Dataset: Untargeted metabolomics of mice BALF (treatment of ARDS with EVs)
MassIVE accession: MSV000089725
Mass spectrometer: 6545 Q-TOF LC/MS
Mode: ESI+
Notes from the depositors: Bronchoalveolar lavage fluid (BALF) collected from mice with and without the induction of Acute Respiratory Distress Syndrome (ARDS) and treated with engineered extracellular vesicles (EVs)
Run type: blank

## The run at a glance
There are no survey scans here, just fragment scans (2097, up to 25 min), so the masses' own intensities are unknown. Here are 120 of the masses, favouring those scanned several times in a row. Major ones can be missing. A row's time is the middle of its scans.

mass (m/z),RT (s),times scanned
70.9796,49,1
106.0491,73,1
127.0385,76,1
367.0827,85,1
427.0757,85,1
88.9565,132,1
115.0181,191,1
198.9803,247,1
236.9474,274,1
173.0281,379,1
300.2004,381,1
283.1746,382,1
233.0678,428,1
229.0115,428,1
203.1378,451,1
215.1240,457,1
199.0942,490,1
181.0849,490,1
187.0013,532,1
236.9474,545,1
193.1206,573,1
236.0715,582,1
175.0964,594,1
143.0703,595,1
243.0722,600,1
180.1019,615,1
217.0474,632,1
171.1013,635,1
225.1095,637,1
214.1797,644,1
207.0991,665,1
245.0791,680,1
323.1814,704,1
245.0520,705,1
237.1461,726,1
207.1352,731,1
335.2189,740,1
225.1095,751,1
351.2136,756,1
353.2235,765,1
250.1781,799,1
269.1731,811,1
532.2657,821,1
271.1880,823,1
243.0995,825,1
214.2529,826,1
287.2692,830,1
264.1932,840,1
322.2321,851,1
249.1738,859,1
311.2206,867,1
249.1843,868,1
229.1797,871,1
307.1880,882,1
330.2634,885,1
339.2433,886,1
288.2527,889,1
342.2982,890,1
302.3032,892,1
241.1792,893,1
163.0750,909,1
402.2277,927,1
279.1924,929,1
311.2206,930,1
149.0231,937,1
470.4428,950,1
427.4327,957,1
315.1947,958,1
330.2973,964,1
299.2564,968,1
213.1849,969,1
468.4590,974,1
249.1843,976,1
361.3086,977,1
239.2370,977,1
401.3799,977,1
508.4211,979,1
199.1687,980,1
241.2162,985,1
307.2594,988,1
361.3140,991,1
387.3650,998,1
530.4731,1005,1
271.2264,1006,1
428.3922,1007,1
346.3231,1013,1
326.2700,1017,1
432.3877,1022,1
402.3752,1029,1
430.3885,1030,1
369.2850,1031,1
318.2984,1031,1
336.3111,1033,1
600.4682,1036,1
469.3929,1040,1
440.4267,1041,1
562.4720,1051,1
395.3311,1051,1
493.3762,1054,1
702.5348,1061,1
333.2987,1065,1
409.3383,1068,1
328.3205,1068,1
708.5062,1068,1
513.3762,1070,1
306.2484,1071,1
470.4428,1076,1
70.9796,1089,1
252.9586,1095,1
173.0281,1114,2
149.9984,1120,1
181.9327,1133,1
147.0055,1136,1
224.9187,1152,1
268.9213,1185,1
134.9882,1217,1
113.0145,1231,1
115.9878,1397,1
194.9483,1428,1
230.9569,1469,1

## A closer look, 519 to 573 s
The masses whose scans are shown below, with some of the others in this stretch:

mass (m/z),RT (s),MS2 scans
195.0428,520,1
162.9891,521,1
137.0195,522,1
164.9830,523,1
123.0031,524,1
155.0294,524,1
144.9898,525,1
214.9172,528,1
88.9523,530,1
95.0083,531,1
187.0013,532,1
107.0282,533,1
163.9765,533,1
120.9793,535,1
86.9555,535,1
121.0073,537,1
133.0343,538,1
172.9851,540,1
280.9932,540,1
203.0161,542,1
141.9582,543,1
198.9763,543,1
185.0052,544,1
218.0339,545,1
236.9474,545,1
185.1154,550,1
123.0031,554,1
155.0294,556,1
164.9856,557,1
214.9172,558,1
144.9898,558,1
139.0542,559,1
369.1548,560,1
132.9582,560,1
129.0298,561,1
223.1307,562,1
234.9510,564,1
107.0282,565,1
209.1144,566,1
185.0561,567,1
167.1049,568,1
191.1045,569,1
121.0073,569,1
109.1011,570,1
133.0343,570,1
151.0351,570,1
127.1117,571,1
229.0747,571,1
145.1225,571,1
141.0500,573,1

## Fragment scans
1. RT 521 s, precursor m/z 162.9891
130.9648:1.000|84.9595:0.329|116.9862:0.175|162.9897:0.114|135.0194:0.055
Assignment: Reads as inorganic or metal-containing ion. Estimated probability 0.80.

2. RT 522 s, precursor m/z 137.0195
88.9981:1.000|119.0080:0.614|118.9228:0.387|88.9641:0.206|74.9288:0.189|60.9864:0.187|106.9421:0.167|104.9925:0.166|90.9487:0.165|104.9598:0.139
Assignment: Reads as inorganic or metal-containing ion. Estimated probability 0.80.

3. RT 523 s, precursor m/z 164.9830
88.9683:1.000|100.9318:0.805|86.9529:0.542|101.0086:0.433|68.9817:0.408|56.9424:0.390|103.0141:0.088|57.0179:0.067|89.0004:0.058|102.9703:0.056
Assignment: Reads as inorganic or metal-containing ion. Estimated probability 0.80.

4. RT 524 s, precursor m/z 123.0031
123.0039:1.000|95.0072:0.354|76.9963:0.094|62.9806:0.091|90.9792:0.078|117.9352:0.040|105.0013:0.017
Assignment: Reads as inorganic or metal-containing ion. Estimated probability 0.80.

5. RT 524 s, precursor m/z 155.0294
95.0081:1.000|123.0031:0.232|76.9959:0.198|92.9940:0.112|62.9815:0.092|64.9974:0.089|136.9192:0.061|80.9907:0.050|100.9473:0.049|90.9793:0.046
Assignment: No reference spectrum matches. Formula: undetermined. Precursor loses CH4O to 123.0031, C2H4O2 to 95.0081.

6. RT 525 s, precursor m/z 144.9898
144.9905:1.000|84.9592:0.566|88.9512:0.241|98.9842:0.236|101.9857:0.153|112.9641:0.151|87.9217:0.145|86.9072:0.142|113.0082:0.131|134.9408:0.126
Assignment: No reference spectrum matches. Formula: undetermined. Precursor loses CH4O to 112.9641, CH2O2 to 98.9842.

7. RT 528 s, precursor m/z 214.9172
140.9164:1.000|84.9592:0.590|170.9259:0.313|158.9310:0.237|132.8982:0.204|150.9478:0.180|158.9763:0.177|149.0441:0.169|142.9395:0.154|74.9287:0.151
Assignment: Reads as inorganic or metal-containing ion. A better scan would help confirm this. Estimated probability 0.74.

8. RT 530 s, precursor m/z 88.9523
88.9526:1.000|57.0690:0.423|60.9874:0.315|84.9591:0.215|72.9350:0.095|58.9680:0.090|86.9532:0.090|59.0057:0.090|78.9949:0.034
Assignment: Reads as inorganic or metal-containing ion. Estimated probability 0.80.

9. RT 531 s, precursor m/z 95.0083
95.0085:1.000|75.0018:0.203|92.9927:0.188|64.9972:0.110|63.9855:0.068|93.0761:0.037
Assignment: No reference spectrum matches. Formula: undetermined. Precursor loses HF to 75.0018, CH2O to 64.9972.

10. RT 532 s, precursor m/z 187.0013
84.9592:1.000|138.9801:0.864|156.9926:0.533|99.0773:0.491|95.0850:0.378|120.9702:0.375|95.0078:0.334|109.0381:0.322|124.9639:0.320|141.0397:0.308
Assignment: Ion formula probably C3H8O7P+. Some main peaks are unassigned, so the spectrum may be mixed.

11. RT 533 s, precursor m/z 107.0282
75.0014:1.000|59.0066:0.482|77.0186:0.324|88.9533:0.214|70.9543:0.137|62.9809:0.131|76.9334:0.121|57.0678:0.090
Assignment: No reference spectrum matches. Formula: undetermined. Precursor loses CH2O to 77.0186, CH4O to 75.0014.

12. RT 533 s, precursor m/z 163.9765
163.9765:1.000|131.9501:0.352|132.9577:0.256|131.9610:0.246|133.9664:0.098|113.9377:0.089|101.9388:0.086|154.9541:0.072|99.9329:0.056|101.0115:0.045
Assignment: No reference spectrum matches. Formula: undetermined. Precursor loses CH2O to 133.9664, CH4O to 131.9501.

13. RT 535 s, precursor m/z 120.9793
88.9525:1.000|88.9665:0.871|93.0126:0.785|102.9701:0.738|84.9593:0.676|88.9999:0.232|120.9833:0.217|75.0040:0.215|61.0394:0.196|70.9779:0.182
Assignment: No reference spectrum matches. Formula: undetermined. Precursor loses CH4O to 88.9525.

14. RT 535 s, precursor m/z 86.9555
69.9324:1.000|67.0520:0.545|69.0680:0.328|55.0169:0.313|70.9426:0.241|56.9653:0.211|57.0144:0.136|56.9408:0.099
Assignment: Reads as inorganic or metal-containing ion. A better scan would help confirm this. Estimated probability 0.77.

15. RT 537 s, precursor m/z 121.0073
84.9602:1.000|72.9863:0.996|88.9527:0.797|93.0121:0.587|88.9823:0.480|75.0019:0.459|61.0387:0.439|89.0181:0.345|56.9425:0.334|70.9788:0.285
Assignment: Reads as inorganic or metal-containing ion. A better scan would help confirm this. Estimated probability 0.61.

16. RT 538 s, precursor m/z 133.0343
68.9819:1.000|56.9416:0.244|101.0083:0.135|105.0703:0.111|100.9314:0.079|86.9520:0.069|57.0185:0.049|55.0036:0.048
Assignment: Probably not a sample metabolite as such: magnesium adduct ion, MgC3H9O4+. Estimated probability 0.74.

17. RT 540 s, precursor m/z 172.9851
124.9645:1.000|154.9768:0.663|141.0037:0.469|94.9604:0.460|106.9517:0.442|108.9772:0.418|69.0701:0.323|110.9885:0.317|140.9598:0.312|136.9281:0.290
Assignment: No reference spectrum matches. Formula: undetermined.

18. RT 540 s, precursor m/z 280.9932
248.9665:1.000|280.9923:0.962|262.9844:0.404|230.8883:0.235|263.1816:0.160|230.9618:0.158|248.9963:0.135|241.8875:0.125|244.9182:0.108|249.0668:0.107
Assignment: Ion formula probably C11H10BrN2O2+.

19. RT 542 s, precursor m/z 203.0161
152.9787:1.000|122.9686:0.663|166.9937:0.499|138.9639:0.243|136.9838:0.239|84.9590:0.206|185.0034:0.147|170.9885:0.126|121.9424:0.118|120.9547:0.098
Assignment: Reads as inorganic or metal-containing ion. Estimated probability 0.80.

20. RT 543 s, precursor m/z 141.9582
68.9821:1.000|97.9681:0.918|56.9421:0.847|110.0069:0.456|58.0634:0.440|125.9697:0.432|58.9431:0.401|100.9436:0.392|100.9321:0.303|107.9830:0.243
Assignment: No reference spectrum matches. Formula: undetermined. Precursor loses CO2 to 97.9681.

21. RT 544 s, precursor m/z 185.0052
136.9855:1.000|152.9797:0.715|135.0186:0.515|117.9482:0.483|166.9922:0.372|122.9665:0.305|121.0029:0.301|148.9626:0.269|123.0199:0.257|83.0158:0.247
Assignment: Ion formula probably C5H6NaO6+. A better scan would help confirm this. Some main peaks are unassigned, so the spectrum may be mixed.

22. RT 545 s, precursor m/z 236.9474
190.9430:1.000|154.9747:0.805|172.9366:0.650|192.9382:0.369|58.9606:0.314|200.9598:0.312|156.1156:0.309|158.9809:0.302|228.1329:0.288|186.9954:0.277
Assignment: C6H3Cl2N2O4+; most likely C6H2Cl2N2O4 as [M+H]+. No structure assigned. Some main peaks are unassigned, so the spectrum may be mixed.

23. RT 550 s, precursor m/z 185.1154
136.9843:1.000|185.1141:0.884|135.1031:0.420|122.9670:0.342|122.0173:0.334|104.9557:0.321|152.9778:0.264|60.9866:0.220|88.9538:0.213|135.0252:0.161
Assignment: Ion formula C8H18NaO3+; adduct and structure open. This ion alone may not settle the call. Some main peaks are unassigned, so the spectrum may be mixed.

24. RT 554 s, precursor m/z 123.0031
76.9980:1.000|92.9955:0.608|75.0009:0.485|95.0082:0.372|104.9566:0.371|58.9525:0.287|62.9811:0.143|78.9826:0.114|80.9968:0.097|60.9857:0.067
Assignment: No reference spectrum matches. Formula: undetermined. Precursor loses CO to 95.0082, CH2O2 to 76.9980, C2H4O2 to 62.9811.

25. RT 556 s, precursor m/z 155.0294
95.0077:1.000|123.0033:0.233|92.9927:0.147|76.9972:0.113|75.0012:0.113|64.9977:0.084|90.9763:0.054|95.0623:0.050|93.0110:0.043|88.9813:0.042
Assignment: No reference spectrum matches. Ranked ion formulas (unconfirmed): C4H12O2PS+ 0.09. Precursor loses CH4O to 123.0033, C2H4O2 to 95.0077.

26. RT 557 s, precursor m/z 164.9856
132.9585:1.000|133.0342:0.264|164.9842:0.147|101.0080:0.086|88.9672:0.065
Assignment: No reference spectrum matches. Ranked ion formulas (unconfirmed): C4H5O5S+ 0.45. Precursor loses CH4O to 132.9585.

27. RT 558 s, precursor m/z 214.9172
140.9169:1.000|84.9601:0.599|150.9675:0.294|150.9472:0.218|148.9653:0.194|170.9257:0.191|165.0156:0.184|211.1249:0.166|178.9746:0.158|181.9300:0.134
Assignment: Reads as inorganic or metal-containing ion. A better scan would help confirm this. Estimated probability 0.68.

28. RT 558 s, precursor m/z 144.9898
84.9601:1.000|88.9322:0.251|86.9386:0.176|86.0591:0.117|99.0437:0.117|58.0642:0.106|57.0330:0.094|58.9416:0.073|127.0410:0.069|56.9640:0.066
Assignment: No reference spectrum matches. Formula: undetermined.

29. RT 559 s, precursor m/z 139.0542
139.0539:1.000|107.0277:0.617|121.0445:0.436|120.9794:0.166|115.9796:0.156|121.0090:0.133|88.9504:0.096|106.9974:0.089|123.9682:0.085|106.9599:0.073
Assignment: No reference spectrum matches. Formula: undetermined. Precursor loses H2O to 121.0445, CH4O to 107.0277.

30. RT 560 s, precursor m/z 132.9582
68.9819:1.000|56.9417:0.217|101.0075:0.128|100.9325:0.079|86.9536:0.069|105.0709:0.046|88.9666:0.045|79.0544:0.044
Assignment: Reads as inorganic or metal-containing ion. Estimated probability 0.80.

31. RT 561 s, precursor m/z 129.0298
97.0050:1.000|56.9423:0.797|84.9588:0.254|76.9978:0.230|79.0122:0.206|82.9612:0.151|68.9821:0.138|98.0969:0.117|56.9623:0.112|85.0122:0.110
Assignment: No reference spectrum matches. Formula: undetermined.

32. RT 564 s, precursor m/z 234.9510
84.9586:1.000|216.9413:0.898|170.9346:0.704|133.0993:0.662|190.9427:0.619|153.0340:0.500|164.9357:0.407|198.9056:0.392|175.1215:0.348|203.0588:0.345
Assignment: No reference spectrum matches. Formula: undetermined. Precursor loses CH2O2 + H2O to 170.9346.

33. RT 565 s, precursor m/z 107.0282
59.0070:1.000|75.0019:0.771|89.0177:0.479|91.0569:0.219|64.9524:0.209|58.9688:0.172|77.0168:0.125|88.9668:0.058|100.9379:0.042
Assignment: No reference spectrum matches. Formula: undetermined. Precursor loses H2O to 89.0177, CH2O to 77.0168, CH4O to 75.0019.

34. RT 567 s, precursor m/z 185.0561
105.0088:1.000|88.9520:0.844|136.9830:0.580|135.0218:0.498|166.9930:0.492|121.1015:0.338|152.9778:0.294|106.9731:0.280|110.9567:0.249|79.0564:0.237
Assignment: Ion formula probably C7H9N2O4+. A better scan would help confirm this. Some main peaks are unassigned, so the spectrum may be mixed.

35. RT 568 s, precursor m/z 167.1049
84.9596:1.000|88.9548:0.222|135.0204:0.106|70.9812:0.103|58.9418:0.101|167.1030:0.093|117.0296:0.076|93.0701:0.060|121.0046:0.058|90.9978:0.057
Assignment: Ion formula C8H16NaO2+; adduct and structure open. This ion alone may not settle the call. Some main peaks are unassigned, so the spectrum may be mixed.

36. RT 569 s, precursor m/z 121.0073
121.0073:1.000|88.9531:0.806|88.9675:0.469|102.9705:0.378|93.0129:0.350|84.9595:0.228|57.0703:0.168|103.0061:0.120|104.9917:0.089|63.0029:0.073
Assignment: Reads as inorganic or metal-containing ion. Estimated probability 0.80.

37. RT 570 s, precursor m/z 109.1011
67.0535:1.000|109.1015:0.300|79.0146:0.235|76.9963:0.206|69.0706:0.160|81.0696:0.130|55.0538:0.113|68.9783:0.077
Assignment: Ion formula probably C8H13+. Estimated probability 0.84.
Assigned peaks:
  55.0538: C4H7+ (C4H6 lost)
  67.0535: C5H7+ (C3H6 lost)
  69.0706: C5H9+ (C3H4 lost)
  81.0696: C6H9+ (C2H4 lost)
  109.1015: precursor

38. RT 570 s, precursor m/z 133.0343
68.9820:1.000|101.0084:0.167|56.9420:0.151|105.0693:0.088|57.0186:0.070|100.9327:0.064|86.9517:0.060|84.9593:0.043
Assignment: Probably not a sample metabolite as such: magnesium adduct ion, MgC3H9O4+. Estimated probability 0.74.

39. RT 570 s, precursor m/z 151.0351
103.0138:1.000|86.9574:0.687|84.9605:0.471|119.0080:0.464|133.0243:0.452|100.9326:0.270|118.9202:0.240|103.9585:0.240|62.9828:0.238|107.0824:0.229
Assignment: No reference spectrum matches. Formula: undetermined. Precursor loses H2O to 133.0243, CH4O to 119.0080.

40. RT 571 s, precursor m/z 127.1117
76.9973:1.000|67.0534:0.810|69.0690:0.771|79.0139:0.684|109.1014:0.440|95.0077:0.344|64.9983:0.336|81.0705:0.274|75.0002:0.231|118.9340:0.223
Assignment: Ion formula probably C8H15O+. This ion alone may not settle the call. Some main peaks are unassigned, so the spectrum may be mixed.

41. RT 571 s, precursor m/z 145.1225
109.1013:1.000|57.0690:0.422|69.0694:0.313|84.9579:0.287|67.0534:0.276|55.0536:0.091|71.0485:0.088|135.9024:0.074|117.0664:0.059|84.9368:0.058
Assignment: C8H17O2+; most likely C8H16O2 as [M+H]+. No structure assigned. Estimated probability 0.92.
Assigned peaks:
  55.0536: C4H7+ (C4H10O2 lost)
  57.0690: C4H9+ (C4H8O2 lost)
  67.0534: C5H7+
  69.0694: C5H9+ (C3H8O2 lost)
  71.0485: C4H7O+ (C4H10O lost)
  109.1013: C8H13+ (2 H2O lost)

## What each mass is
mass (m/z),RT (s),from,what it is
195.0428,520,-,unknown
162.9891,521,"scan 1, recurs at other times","probably an inorganic or metal-containing ion (perhaps background, or a peak's tail)"
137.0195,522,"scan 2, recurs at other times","probably an inorganic or metal-containing ion (perhaps background, or a peak's tail)"
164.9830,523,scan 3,probably an inorganic or metal-containing ion
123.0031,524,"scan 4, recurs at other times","probably an inorganic or metal-containing ion (perhaps background, or a peak's tail)"
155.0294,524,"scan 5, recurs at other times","unknown (perhaps background, or a peak's tail)"
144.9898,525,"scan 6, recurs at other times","unknown (perhaps background, or a peak's tail)"
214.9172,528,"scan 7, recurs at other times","probably an inorganic or metal-containing ion (perhaps background, or a peak's tail)"
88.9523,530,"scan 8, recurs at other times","probably an inorganic or metal-containing ion (perhaps background, or a peak's tail)"
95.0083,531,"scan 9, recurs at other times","unknown (perhaps background, or a peak's tail)"
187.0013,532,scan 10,tentatively C3H8O7P+ (the spectrum may be mixed)
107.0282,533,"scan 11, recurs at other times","unknown (perhaps background, or a peak's tail)"
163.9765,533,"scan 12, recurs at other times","unknown (perhaps background, or a peak's tail)"
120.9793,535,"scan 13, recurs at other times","unknown (perhaps background, or a peak's tail)"
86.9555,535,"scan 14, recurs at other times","probably an inorganic or metal-containing ion (perhaps background, or a peak's tail)"
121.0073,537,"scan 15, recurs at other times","probably an inorganic or metal-containing ion (perhaps background, or a peak's tail)"
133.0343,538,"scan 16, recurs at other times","probably a magnesium adduct ion (perhaps background, or a peak's tail)"
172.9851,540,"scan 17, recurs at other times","unknown (perhaps background, or a peak's tail)"
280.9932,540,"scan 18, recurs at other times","tentatively C11H10BrN2O2+ (perhaps background, or a peak's tail)"
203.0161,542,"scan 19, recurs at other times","probably an inorganic or metal-containing ion (perhaps background, or a peak's tail)"
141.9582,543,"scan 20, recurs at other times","unknown (perhaps background, or a peak's tail)"
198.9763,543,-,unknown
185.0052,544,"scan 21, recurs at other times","tentatively C5H6NaO6+ (the spectrum may be mixed) (perhaps background, or a peak's tail)"
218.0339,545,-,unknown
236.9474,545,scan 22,probably C6H2Cl2N2O4 [M+H]+ (the spectrum may be mixed)
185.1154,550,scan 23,probably C8H18NaO3+ (the spectrum may be mixed)
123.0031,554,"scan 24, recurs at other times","unknown (perhaps background, or a peak's tail)"
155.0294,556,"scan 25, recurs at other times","unknown (perhaps background, or a peak's tail)"
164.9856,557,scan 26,unknown
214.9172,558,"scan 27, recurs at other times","probably an inorganic or metal-containing ion (perhaps background, or a peak's tail)"
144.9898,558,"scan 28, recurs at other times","unknown (perhaps background, or a peak's tail)"
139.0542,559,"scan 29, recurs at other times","unknown (perhaps background, or a peak's tail)"
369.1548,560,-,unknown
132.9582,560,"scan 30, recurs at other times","probably an inorganic or metal-containing ion (perhaps background, or a peak's tail)"
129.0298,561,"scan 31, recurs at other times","unknown (perhaps background, or a peak's tail)"
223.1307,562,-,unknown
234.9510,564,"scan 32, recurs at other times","unknown (perhaps background, or a peak's tail)"
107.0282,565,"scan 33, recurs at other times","unknown (perhaps background, or a peak's tail)"
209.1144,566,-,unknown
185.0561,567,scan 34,tentatively C7H9N2O4+ (the spectrum may be mixed)
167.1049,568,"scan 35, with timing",probably [M+Na]+ of the molecule that gives 145.1225 (C8H16O2)
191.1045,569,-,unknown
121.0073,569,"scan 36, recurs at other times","probably an inorganic or metal-containing ion (perhaps background, or a peak's tail)"
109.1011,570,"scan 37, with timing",probably [M+H-2H2O]+ of the molecule that gives 145.1225 (C8H16O2)
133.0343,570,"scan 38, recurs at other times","probably a magnesium adduct ion (perhaps background, or a peak's tail)"
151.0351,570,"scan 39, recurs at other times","unknown (perhaps background, or a peak's tail)"
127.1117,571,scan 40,tentatively C8H15O+ (the spectrum may be mixed)
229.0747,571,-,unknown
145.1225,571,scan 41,probably C8H16O2 [M+H]+
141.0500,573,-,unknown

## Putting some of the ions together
- At 571 s, 3 masses probably come from one molecule, C8H16O2: 145.1225 [M+H]+, 167.1049 [M+Na]+ and 109.1011 [M+H-2H2O]+.